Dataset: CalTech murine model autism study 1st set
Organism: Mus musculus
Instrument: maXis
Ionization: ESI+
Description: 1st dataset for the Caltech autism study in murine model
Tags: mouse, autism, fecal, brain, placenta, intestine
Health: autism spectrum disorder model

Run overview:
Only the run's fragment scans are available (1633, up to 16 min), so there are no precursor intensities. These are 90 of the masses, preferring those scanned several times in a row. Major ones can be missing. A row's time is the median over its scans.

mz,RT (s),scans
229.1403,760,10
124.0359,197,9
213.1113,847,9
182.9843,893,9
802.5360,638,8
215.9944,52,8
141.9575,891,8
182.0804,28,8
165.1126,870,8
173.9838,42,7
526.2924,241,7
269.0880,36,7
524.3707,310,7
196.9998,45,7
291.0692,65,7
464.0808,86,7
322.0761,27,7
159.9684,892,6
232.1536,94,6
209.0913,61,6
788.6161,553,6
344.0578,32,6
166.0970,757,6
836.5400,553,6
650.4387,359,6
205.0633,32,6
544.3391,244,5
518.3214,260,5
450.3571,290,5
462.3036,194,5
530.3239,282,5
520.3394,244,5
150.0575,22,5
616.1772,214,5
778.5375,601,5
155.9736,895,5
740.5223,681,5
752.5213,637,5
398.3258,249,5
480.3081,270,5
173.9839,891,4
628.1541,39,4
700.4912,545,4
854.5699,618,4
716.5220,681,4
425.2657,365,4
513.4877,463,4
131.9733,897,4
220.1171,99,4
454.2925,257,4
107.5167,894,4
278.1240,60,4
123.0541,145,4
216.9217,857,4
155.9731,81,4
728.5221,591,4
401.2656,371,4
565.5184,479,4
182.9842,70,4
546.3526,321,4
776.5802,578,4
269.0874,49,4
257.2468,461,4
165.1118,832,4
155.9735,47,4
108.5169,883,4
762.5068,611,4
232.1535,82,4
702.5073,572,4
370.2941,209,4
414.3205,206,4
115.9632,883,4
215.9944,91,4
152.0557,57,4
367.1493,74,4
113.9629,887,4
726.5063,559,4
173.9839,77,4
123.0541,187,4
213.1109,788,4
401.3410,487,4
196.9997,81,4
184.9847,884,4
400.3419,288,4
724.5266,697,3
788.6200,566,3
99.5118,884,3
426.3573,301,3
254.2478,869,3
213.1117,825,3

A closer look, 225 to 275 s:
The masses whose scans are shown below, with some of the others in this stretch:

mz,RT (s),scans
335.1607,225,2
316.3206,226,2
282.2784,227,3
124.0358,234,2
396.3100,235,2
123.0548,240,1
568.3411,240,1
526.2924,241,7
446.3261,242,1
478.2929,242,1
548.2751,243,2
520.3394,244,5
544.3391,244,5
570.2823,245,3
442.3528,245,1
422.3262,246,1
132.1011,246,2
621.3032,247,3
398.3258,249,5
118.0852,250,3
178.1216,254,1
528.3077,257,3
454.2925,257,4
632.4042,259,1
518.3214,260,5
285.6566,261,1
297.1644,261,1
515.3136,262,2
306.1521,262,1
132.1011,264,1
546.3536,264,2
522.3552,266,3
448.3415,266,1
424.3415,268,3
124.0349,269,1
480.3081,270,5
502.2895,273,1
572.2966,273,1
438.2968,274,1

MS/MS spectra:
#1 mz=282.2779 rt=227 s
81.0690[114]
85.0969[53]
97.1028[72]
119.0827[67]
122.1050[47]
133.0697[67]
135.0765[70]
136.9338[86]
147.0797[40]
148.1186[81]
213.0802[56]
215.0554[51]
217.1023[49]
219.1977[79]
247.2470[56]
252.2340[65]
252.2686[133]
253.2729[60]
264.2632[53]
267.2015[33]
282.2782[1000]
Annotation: Tentative composition C18H36NO+.

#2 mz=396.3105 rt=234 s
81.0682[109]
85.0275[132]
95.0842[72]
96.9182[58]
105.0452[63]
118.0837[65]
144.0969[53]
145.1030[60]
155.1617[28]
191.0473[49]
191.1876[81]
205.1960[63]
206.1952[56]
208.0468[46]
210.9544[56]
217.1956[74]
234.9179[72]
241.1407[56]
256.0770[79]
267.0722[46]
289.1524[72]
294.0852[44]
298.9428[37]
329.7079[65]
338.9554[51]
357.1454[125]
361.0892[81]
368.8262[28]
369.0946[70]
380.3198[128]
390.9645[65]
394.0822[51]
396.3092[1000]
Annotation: Tentative composition C23H42NO4+.

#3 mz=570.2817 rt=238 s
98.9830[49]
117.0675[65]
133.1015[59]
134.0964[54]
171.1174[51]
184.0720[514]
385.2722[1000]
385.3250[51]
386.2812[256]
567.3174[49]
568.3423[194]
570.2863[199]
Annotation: C28H45NO9P+; most likely C28H44NO9P as [M+H]+. No structure assigned. (p = 0.79). Class: Glycerophospholipids.
Assigned peaks: m/z 98.9830 H4O4P+ | m/z 133.1015 C10H13+ | m/z 134.0964 C9H12N+ | m/z 184.0720 C5H15NO4P+ | m/z 385.2722 C25H37O3+ | m/z 386.2812 C21H41NO3P+ | m/z 570.2863 C28H45NO9P+ precursor

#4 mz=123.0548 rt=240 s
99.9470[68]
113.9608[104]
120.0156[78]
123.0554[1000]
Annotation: C6H7N2O+; most likely C6H6N2O as [M+H]+. No structure assigned.

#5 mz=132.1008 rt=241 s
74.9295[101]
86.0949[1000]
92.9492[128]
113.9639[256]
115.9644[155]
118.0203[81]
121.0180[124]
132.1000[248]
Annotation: [M+H]+ of C6H13NO2; a weak lead is Leucine, CC(C)CC(N)C(=O)O or something close to it. (p = 0.52). Class: Carboxylic acids and derivatives. A better scan would help confirm this.
Assigned peaks: m/z 86.0949 C5H12N+ | m/z 132.1000 C6H14NO2+ precursor

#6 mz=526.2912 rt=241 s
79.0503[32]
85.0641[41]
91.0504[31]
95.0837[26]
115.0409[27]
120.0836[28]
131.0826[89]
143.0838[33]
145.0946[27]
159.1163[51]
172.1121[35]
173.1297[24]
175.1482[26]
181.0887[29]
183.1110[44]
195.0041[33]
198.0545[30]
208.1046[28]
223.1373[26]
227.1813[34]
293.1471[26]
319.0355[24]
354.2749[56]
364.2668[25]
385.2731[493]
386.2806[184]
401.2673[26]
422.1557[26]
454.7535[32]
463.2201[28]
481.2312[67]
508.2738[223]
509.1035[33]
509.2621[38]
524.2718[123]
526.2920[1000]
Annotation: LPE 22:6, C27H44NO7P, [M+H]+; lysophosphatidylethanolamine by its class-specific fragments. The chain is known only by its carbons and double bonds.
Assigned peaks: m/z 85.0641 C5H9O+ | m/z 143.0838 C11H11+ | m/z 159.1163 C12H15+ | m/z 172.1121 C12H14N+ | m/z 175.1482 C13H19+ | m/z 195.0041 C5H8O6P+ | m/z 198.0545 C12H8NO2+ | m/z 385.2731 C25H37O3+ | m/z 386.2806 C21H41NO3P+ | m/z 401.2673 C25H37O4+ | m/z 463.2201 C25H36O6P+ | m/z 481.2312 C25H38O7P+ | m/z 509.2621 C27H42O7P+ | m/z 526.2920 C27H45NO7P+ precursor

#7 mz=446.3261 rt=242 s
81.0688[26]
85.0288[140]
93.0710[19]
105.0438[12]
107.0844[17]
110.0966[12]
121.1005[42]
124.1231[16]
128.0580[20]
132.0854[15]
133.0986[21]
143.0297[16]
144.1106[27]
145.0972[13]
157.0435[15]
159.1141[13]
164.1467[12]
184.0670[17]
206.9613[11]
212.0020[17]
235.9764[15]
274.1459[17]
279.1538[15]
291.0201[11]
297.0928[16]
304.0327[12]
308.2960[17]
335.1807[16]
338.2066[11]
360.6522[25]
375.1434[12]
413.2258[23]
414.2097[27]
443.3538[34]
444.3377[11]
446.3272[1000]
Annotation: The ion is C27H44NO4+.

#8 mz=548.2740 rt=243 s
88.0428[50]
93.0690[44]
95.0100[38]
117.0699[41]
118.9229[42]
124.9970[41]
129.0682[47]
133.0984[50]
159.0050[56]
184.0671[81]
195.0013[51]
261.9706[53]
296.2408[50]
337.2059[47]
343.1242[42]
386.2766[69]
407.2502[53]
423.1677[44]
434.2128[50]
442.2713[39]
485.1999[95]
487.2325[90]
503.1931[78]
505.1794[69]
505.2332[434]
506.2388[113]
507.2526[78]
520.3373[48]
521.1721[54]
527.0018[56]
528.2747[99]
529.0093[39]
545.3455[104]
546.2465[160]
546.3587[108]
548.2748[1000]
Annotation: Comes out with scan 6, and together they fit one molecule, C27H44NO7P, as [M+H]+ there and [M+Na]+ here. So this ion is probably C27H44NNaO7P+.

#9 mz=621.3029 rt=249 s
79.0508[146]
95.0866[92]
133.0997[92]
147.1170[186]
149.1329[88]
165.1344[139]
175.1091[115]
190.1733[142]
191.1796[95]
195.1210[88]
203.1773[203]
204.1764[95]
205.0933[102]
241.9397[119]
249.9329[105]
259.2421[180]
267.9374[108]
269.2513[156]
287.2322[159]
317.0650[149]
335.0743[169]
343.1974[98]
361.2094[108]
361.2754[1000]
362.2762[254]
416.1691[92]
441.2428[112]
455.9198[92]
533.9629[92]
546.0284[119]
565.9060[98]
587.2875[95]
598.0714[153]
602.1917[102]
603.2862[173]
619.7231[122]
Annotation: The ion is C29H50O12P+. A better scan would help confirm this.

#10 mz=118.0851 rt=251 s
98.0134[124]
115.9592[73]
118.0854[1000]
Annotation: Tentative composition C5H12NO2+. A better scan would help confirm this.

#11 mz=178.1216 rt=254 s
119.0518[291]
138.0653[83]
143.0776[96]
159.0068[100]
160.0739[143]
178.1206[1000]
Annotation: The ion is C11H16NO+. A better scan would help confirm this.

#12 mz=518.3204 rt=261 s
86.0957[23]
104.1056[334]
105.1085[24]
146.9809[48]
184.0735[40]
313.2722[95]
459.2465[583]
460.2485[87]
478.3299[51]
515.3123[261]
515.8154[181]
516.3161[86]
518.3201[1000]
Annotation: Probably LPC 16:0, C24H50NO7P, as [M+Na]+. (p = 0.89).
Assigned peaks: m/z 86.0957 C5H12N+ | m/z 104.1056 C5H14NO+ | m/z 146.9809 C2H5NaO4P+ | m/z 313.2722 C19H37O3+ | m/z 459.2465 C21H41NaO7P+ | m/z 478.3299 C24H49NO6P+ | m/z 518.3201 C24H50NNaO7P+ precursor

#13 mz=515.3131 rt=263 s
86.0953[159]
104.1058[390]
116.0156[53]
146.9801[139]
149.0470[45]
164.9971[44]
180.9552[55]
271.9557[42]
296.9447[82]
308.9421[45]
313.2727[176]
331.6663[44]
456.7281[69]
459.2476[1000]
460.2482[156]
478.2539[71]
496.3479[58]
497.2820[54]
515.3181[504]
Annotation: Candidate ion formulas, none certain: C26H47N2O6S+ 0.11. Mass differences fit C4H8 to 459.2476. Small ions: 104.1058 C5H14NO+, 86.0953 C5H12N+.

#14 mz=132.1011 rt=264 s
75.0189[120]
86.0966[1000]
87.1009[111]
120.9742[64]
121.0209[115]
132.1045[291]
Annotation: C6H14NO2+; most likely C6H13NO2 as [M+H]+. No structure assigned. (p = 0.92). Class: Carboxylic acids and derivatives.
Assigned peaks: m/z 86.0966 C5H12N+
Chance of each structure for C6H13NO2 [M+H]+: Leucine, CC(C)CC(N)C(=O)O 30% | Isoleucine, CCC(C)C(N)C(=O)O 4% | not listed 66%

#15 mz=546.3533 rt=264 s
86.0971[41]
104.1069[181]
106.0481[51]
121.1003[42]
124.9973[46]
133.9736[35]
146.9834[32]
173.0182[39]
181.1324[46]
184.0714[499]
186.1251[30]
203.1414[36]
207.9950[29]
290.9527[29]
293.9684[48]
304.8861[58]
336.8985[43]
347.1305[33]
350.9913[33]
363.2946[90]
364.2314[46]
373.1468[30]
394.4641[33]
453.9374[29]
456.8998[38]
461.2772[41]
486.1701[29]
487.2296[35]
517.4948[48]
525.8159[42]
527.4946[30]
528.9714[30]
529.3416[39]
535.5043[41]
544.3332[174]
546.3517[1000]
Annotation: A weak lead: LPC 20:3, C28H52NO7P, [M+H]+. (p = 0.58).
Assigned peaks: m/z 104.1069 C5H14NO+ | m/z 121.1003 C9H13+ | m/z 146.9834 C4H4O4P+ | m/z 184.0714 C5H15NO4P+ | m/z 203.1414 C14H19O+ | m/z 461.2772 C27H42O4P+ | m/z 546.3517 C28H53NO7P+ precursor

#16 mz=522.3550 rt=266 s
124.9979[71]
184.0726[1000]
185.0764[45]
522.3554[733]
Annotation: The ion is C26H53NO7P+. (p = 1.00). Class: Glycerophospholipids.
Assigned peaks: m/z 184.0726 C5H15NO4P+ | m/z 522.3554 C26H53NO7P+ precursor

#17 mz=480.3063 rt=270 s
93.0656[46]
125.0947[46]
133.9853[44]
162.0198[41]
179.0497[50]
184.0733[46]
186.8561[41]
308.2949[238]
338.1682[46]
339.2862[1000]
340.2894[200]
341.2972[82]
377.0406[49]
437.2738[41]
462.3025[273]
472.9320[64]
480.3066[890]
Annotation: Level 3: LPE 18:1 | C23H46NO7P | [M+H]+.
Assigned peaks: m/z 125.0947 C8H13O+ | m/z 308.2949 C20H38NO+ | m/z 339.2862 C21H39O3+ | m/z 480.3066 C23H47NO7P+ precursor

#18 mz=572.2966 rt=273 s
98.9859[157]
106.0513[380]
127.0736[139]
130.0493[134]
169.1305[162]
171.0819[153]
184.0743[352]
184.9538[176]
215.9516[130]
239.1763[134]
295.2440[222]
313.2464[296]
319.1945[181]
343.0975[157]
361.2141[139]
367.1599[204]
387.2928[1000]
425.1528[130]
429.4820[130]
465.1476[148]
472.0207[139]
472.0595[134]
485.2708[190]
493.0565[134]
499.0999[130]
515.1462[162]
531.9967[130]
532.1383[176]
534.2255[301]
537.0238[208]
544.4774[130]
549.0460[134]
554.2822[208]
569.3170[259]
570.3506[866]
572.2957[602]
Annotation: Tentative composition C28H47NO9P+.

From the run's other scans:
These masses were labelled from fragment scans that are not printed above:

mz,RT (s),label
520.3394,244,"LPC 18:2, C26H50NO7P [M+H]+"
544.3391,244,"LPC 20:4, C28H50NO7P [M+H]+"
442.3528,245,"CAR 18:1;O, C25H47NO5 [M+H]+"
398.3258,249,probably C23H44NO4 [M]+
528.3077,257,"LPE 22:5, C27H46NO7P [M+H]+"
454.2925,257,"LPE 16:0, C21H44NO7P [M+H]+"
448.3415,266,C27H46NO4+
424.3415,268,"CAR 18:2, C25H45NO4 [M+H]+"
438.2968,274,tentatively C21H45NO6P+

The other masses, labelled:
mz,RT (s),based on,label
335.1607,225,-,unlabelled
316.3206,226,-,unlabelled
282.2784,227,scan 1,tentatively C18H36NO+
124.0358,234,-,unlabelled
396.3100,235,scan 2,tentatively C23H42NO4+
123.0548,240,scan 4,probably C6H6N2O [M+H]+
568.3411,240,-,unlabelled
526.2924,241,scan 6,"LPE 22:6, C27H44NO7P [M+H]+"
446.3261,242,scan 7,probably C27H44NO4+
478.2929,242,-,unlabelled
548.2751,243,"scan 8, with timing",probably [M+Na]+ of the molecule that gives 526.2924 (LPE 22:6)
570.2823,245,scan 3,probably C28H44NO9P [M+H]+
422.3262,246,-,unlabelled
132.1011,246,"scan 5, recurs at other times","tentatively Leucine or an isomer, C6H13NO2 [M+H]+ (perhaps background, or a peak's tail)"
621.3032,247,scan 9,probably C29H50O12P+
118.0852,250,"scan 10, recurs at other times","tentatively C5H12NO2+ (perhaps background, or a peak's tail)"
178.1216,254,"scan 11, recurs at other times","probably C11H16NO+ (perhaps background, or a peak's tail)"
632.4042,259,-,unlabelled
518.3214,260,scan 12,"likely LPC 16:0, C24H50NO7P [M+Na]+"
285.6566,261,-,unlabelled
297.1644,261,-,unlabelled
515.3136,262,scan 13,unlabelled
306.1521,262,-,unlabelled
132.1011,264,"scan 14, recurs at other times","probably C6H13NO2 [M+H]+ (perhaps background, or a peak's tail)"
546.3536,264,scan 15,"tentatively LPC 20:3, C28H52NO7P [M+H]+"
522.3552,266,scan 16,C26H53NO7P+
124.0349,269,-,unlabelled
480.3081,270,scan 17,"LPE 18:1, C23H46NO7P [M+H]+"
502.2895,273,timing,probably [M+Na]+ of the molecule that gives 480.3081 (LPE 18:1)
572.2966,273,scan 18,tentatively C28H47NO9P+

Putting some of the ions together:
- At 241 s, 2 masses probably come from one molecule, LPE 22:6 (C27H44NO7P): 526.2924 [M+H]+ and 548.2751 [M+Na]+.
- At 270 s, 2 masses probably come from one molecule, LPE 18:1 (C23H46NO7P): 480.3081 [M+H]+ and 502.2895 [M+Na]+.